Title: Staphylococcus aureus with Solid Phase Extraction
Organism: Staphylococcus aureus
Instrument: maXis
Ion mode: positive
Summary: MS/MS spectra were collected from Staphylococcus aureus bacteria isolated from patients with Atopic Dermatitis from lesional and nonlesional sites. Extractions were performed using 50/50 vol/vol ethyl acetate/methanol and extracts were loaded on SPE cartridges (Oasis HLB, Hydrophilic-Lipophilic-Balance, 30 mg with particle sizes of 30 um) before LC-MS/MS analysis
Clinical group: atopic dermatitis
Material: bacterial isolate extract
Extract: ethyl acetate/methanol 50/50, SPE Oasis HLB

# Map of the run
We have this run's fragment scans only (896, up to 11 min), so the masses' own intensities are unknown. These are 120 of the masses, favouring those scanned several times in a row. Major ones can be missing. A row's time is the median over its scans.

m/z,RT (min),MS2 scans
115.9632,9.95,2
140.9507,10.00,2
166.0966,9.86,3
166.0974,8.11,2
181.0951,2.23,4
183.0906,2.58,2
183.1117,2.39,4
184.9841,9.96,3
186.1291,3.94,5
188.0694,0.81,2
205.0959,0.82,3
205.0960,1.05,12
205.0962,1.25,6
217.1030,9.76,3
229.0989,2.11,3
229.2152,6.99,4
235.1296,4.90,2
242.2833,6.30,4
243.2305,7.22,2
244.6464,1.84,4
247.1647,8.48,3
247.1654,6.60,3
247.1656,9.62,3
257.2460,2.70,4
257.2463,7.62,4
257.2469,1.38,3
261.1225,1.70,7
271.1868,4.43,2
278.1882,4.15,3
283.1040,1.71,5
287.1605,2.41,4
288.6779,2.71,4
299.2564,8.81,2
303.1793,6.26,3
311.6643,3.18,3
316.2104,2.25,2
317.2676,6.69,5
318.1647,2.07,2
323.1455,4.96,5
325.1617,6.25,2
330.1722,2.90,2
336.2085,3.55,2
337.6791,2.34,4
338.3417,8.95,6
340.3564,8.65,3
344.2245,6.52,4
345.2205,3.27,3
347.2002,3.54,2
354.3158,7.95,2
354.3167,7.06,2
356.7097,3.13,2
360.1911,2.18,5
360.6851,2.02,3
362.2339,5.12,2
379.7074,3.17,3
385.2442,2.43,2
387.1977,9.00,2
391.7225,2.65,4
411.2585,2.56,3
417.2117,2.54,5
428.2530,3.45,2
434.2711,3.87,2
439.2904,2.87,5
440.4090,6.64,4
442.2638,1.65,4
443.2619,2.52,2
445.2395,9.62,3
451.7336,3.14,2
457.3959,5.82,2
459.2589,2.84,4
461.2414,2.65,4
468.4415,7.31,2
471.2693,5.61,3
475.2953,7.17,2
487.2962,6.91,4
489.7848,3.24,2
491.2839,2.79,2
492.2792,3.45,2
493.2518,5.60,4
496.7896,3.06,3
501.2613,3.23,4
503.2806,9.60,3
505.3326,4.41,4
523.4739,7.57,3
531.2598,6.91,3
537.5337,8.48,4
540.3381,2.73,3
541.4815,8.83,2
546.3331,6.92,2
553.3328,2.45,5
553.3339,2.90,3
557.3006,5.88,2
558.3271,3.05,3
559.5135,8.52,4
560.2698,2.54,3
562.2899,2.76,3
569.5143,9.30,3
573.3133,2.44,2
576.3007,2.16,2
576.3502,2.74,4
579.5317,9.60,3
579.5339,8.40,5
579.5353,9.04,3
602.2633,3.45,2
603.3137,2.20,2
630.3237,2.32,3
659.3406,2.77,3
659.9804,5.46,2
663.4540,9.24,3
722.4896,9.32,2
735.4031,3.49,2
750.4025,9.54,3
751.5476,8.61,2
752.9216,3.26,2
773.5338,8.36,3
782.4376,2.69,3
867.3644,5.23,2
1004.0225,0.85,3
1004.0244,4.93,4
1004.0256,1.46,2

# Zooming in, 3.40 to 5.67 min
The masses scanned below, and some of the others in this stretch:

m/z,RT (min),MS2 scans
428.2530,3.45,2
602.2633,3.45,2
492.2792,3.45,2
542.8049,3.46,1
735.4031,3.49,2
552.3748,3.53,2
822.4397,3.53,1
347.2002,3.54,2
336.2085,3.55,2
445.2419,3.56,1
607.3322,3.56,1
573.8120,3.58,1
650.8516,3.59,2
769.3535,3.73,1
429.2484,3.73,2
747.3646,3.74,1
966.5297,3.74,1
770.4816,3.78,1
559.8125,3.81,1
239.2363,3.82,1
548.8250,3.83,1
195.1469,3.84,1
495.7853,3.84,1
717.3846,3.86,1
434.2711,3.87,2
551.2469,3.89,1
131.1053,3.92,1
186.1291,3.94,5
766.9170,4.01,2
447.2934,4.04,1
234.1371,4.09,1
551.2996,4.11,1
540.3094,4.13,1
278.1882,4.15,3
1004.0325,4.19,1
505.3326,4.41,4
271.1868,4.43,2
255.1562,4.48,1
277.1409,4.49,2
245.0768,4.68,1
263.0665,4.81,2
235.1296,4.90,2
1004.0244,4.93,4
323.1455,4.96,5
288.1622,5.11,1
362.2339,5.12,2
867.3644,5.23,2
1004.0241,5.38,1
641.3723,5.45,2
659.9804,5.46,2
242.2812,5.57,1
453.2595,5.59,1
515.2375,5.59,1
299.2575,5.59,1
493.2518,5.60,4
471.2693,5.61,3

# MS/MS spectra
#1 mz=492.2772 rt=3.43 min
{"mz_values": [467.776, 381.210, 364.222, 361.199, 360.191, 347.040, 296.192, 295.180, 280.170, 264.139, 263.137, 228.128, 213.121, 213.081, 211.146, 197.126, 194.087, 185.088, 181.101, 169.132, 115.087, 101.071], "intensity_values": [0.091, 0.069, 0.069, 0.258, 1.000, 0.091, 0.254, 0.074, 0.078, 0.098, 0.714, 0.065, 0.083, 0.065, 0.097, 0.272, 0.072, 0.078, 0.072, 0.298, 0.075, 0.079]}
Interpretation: Small ions: 115.087 C5H11N2O+, 101.071 C4H9N2O+.

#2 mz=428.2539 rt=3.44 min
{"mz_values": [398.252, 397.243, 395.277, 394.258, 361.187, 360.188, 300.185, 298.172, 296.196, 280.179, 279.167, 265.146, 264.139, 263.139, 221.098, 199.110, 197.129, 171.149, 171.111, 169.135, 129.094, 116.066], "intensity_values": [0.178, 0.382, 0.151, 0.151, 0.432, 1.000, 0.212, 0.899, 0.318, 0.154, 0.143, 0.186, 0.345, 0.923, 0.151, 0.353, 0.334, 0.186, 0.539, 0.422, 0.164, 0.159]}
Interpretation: Mass differences fit C5H8 to 360.188. Tentative formulas, best first: C24H34N3O4+, score 0.19.

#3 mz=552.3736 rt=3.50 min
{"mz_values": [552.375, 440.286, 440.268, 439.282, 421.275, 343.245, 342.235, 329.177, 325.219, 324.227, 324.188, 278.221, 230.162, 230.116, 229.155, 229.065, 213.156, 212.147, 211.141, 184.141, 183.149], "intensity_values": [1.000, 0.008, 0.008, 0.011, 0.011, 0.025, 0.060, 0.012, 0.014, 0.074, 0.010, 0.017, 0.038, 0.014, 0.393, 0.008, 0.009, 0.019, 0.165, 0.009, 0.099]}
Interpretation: Likely formula C28H49N5O6 ([M+H]+, ion C28H50N5O6+).
Peak formulas, by exact mass: 183.149 C10H19N2O+ | 229.155 C11H21N2O3+ | 278.221 C16H28N3O+ | 324.227 C17H30N3O3+ | 552.375 C28H50N5O6+ (precursor)
Candidates for C28H49N5O6 [M+H]+, with the chance of each: CC(C)CC(N)C(=O)N1CCCC1C(=O)NC(CC(C)C)C(=O)N1CCCC1C(=O)NC(CC(C)C)C(=O)O 33% | CCC(C)C(N)C(=O)N1CCCC1C(=O)NC(C(=O)N1CCCC1C(=O)NC(C(=O)O)C(C)CC)C(C)CC (in silico) 10% | not listed 57%

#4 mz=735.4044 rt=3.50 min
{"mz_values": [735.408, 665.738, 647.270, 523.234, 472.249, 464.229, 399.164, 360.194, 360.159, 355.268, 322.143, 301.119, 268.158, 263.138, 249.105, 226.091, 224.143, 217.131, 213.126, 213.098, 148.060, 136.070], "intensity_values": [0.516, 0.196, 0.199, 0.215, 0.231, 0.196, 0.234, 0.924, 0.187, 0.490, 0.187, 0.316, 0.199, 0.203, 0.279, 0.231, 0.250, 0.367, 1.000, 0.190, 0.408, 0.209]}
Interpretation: Tentatively CC(C)CC(N)C(=O)NC(C(=O)NC(Cc1ccc(O)cc1)C(=O)N1CCCC1C(=O)NC(Cc1ccccc1)C(=O)N1CCCC1C(=O)O)C(C)C or a related isomer (C39H54N6O8, [M+H]+). A better scan would help confirm this.
Peak formulas, by exact mass: 213.126 C15H17O+ | 224.143 C16H18N+ | 249.105 C9H17N2O6+ | 263.138 C14H19N2O3+ | 268.158 C8H22N5O5+ | 322.143 C20H20NO3+ | 360.159 C23H22NO3+ | 523.234 C30H35O8+ | 735.408 C39H55N6O8+ (precursor)
Candidates for C39H54N6O8 [M+H]+, with the chance of each: CC(C)CC(N)C(=O)NC(C(=O)NC(Cc1ccc(O)cc1)C(=O)N1CCCC1C(=O)NC(Cc1ccccc1)C(=O)N1CCCC1C(=O)O)C(C)C 31% | not listed 69%

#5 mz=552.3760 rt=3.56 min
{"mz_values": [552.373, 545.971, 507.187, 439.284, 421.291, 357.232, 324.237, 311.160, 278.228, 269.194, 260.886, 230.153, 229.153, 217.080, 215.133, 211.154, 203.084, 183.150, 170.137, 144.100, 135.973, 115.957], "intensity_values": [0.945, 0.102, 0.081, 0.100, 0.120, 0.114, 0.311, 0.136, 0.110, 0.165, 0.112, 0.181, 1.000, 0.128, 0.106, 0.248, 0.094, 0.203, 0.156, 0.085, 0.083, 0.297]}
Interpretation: Likely formula C28H49N5O6 ([M+H]+, ion C28H50N5O6+). A better scan would help confirm this.
Peak formulas, by exact mass: 144.100 C7H14NO2+ | 183.150 C10H19N2O+ | 203.084 C16H11+ | 211.154 C10H19N4O+ | 229.153 C11H21N2O3+ | 269.194 C13H25N4O2+ | 311.160 C15H23N2O5+ | 552.373 C28H50N5O6+ (precursor)
Candidates for C28H49N5O6 [M+H]+, with the chance of each: CCC(C)C(N)C(=O)N1CCCC1C(=O)NC(C(=O)N1CCCC1C(=O)NC(C(=O)O)C(C)CC)C(C)CC (in silico) 13% | CC(C)CC(N)C(=O)N1CCCC1C(=O)NC(CC(C)C)C(=O)N1CCCC1C(=O)NC(CC(C)C)C(=O)O 4% | not listed 83%

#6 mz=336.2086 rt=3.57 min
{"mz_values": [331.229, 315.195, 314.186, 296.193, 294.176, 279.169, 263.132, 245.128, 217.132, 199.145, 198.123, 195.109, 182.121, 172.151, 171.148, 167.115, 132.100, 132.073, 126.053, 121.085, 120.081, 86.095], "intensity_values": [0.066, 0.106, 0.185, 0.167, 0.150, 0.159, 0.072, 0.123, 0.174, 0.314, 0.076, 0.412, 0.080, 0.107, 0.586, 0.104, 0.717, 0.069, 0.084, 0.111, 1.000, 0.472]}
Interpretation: Small ions: 120.081 C8H10N+, 86.095 C5H12N+.

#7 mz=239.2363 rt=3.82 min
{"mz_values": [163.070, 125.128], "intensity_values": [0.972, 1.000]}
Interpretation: Tentative composition C16H31O+. This ion alone may not settle the call.

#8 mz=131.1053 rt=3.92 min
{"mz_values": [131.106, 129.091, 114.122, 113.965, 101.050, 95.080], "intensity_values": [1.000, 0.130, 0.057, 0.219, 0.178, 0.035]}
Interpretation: Tentative composition C7H15O2+.

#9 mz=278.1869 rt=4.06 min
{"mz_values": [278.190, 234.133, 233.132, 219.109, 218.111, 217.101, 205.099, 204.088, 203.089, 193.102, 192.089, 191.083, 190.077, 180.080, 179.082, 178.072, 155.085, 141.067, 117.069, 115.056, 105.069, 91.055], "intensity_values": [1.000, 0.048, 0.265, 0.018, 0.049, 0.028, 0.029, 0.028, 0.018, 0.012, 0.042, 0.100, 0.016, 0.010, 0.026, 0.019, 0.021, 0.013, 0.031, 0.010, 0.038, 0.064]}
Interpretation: Composition C20H24N+; not identified further.
Peak formulas, by exact mass: 91.055 C7H7+ | 105.069 C8H9+ | 117.069 C9H9+ | 155.085 C12H11+ | 191.083 C15H11+ (loss of C5H13N) | 193.102 C15H13+ (loss of C5H11N) | 205.099 C16H13+ (loss of C4H11N) | 233.132 C18H17+ (loss of C2H7N) | 278.190 C20H24N+ (precursor)

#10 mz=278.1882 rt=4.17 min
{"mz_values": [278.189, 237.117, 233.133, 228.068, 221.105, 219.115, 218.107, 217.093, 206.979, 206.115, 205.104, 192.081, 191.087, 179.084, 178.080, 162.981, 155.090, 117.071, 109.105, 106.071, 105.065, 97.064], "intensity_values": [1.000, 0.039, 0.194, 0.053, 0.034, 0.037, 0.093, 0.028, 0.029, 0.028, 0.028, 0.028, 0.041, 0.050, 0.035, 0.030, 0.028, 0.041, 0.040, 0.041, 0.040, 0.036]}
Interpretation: Composition C20H24N+; not identified further.

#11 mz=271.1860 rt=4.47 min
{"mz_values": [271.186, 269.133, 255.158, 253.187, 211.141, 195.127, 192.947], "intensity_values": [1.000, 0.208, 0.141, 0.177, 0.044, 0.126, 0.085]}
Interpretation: Composition C13H28NaO4+; not identified further. This ion alone may not settle the call.

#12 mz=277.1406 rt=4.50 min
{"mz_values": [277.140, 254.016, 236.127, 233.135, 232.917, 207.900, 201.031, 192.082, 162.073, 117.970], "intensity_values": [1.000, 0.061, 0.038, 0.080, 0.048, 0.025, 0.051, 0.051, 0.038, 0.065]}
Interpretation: Composition C14H22NaO4+; not identified further. This ion alone may not settle the call.

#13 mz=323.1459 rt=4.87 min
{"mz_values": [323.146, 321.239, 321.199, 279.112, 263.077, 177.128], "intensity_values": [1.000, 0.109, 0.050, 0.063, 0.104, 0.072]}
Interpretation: Tentative composition C15H24NaO6+. A better scan would help confirm this.

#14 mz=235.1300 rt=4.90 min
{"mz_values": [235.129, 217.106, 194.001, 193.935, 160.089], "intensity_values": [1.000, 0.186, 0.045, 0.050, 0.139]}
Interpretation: Composition C12H20NaO3+; not identified further. This ion alone may not settle the call.

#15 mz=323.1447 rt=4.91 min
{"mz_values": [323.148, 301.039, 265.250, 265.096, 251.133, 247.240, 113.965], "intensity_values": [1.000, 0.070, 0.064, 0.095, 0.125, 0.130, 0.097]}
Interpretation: Tentative composition C15H24NaO6+. A better scan would help confirm this.

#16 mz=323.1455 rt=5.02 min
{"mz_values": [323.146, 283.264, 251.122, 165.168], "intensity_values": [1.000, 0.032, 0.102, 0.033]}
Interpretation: Tentative composition C15H24NaO6+.
Peak formulas, by exact mass: 251.122 C12H20NaO4+ (loss of C3H4O2) | 323.146 C15H24NaO6+ (precursor)

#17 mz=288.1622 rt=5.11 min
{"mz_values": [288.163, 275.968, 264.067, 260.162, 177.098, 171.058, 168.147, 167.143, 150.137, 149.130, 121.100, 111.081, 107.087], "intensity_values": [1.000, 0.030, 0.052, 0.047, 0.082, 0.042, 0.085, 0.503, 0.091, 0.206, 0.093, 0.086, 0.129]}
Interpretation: Tentative composition C14H26NO3S+.
Peak formulas, by exact mass: 107.087 C8H11+ | 111.081 C7H11O+ | 121.100 C9H13+ | 167.143 C11H19O+ | 288.163 C14H26NO3S+ (precursor)

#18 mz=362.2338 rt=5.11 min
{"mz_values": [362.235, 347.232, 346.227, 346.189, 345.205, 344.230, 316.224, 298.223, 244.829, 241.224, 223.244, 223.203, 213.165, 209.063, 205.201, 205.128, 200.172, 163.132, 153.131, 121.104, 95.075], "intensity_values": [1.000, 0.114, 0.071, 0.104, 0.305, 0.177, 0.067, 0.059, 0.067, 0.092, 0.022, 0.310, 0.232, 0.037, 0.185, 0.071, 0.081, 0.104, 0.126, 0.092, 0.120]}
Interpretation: Mass differences fit NH3 to 345.205. Small ions: 163.132 C8H19O3+.

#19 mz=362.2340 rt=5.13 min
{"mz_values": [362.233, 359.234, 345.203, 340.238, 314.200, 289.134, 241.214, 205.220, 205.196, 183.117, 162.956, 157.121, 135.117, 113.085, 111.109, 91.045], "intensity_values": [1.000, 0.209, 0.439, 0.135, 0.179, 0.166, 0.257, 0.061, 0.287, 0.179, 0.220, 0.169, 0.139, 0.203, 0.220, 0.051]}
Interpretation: Small ions: 135.117 C10H15+. Tentative formulas, best first: C21H32NO4+, score 0.18.

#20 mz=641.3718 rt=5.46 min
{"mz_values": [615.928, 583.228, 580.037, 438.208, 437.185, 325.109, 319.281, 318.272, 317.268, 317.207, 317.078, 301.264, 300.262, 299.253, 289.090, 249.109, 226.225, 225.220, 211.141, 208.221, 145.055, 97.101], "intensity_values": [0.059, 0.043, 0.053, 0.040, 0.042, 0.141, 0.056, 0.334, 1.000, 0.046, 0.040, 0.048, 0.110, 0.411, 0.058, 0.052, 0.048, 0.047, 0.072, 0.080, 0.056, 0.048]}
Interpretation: Tentative composition C30H57O14+.
Peak formulas, by exact mass: 97.101 C7H13+ | 225.220 C15H29O+ | 249.109 C14H17O4+ | 289.090 C12H17O8+ | 317.207 C20H29O3+ | 317.268 C18H37O4+ | 319.281 C18H39O4+ | 437.185 C15H33O14+

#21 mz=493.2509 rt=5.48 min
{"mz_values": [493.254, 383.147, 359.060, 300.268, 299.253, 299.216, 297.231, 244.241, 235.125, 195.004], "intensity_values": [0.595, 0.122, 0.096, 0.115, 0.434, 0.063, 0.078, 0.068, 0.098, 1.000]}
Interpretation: A weak lead: LPG 15:0, C21H43O9P, [M+Na]+. A better scan would help confirm this.
Peak formulas, by exact mass: 299.216 C15H32NaO4+ | 493.254 C21H43NaO9P+ (precursor)

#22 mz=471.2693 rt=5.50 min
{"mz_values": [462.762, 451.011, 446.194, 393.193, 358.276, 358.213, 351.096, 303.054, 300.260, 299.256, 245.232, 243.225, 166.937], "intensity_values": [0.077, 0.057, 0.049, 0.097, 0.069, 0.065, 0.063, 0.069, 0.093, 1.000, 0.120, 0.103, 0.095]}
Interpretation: Comes out with scan 21, and the two masses fit one molecule, C21H43O9P, as [M+Na]+ there and [M+H]+ here. A weak lead: LPG 15:0, C21H43O9P, [M+H]+.
Peak formulas, by exact mass: 166.937 C2O7P+ | 299.256 C18H35O3+

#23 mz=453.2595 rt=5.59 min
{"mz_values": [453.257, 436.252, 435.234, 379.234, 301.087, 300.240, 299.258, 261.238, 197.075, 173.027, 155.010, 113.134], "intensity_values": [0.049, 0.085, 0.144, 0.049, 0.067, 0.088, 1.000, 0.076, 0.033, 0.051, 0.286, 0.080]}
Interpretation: A weak lead: LPG 15:0, C21H43O9P, [M+H-H2O]+.
Peak formulas, by exact mass: 113.134 C8H17+ | 155.010 C3H8O5P+ | 261.238 C15H33O3+ | 299.258 C18H35O3+ | 453.257 C21H42O8P+ (precursor)

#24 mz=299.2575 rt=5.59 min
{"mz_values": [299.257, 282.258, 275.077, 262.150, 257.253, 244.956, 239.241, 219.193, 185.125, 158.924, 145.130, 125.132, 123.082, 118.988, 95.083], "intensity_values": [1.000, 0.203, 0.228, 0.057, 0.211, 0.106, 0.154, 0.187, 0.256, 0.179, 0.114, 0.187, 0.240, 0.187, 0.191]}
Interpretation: Tentative composition C18H35O3+. The call may need more than this one scan. Some main peaks are unassigned, so the spectrum may be mixed.

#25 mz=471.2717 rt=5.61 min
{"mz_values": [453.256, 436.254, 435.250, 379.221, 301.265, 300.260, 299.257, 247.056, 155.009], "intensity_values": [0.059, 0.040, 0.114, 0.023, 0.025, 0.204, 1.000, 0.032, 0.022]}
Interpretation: Elutes with scan 21, and together they fit one molecule, C21H43O9P, as [M+Na]+ there and [M+H]+ here. So this ion is probably C21H44O9P+.
Peak formulas, by exact mass: 299.257 C18H35O3+ | 435.250 C21H40O7P+ (loss of 2 H2O) | 453.256 C21H42O8P+ (loss of H2O)

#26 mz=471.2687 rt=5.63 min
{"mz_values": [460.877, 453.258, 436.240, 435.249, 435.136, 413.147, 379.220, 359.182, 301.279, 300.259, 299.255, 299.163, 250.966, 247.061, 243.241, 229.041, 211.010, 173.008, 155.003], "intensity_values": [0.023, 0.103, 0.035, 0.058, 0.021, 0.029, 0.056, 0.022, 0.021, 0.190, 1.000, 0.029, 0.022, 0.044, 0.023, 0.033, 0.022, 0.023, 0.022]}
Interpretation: Comes out with scan 21, and the two masses fit one molecule, C21H43O9P, as [M+Na]+ there and [M+H]+ here. Probably LPG 15:0, C21H43O9P, as [M+H]+. A better scan would help confirm this.
Peak formulas, by exact mass: 299.255 C18H35O3+ | 379.220 C18H36O6P+ (loss of C3H8O3) | 435.249 C21H40O7P+ (loss of 2 H2O) | 453.258 C21H42O8P+ (loss of H2O)

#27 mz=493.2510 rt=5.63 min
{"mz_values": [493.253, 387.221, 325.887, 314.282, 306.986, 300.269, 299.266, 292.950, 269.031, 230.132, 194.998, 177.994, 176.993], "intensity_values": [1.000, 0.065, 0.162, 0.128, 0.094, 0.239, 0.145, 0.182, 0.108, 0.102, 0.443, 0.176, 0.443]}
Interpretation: Appears at about the same time as scan 26, and together they fit one molecule, C21H43O9P, as [M+H]+ there and [M+Na]+ here. So this ion is probably C21H43NaO9P+.

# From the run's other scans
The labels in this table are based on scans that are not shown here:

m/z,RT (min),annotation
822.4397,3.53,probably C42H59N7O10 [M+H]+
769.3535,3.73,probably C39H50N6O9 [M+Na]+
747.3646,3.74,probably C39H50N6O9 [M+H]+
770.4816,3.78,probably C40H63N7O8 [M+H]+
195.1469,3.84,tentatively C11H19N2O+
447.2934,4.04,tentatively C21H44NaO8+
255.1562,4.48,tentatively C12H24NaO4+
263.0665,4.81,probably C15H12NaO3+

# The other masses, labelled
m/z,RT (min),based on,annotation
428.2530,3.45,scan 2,no label
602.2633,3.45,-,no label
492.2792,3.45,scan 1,no label
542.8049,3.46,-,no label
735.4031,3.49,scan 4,"tentatively CC(C)CC(N)C(=O)NC(C(=O)NC(Cc1ccc(O)cc1)C(=O)N1CCCC1C(=O)NC(Cc1ccccc1)C(=O)N1CCCC1C(=O)O)C(C)C or an isomer, C39H54N6O8 [M+H]+"
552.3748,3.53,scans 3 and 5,probably C28H49N5O6 [M+H]+
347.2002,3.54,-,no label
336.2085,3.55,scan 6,no label
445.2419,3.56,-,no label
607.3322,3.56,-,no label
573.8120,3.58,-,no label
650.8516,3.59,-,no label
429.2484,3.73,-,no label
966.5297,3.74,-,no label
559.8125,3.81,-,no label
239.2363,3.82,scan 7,tentatively C16H31O+
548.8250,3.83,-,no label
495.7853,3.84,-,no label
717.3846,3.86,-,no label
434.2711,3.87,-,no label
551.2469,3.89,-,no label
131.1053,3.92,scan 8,tentatively C7H15O2+
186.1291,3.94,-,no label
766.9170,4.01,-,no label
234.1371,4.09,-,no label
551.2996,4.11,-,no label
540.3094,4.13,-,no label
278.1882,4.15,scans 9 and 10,C20H24N+
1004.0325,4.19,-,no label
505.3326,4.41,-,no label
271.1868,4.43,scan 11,probably C13H28NaO4+
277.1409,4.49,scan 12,probably C14H22NaO4+
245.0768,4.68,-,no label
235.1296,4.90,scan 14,probably C12H20NaO3+
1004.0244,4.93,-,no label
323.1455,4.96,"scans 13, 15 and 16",tentatively C15H24NaO6+
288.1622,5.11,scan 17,tentatively C14H26NO3S+
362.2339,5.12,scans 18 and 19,no label
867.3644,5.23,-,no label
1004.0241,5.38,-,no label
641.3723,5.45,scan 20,tentatively C30H57O14+
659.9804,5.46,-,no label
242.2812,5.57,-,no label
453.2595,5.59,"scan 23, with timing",probably [M+H-H2O]+ of the molecule that gives 471.2693 (likely LPG 15:0)
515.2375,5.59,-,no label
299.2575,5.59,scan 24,tentatively C18H35O3+ (the spectrum may be mixed)
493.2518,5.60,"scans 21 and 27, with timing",probably [M+Na]+ of the molecule that gives 471.2693 (likely LPG 15:0)
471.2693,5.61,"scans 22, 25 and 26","likely LPG 15:0, C21H43O9P [M+H]+"

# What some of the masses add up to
- At 5.61 min, 3 masses probably come from one molecule, likely LPG 15:0 (C21H43O9P): 471.2693 [M+H]+, 493.2518 [M+Na]+ and 453.2595 [M+H-H2O]+.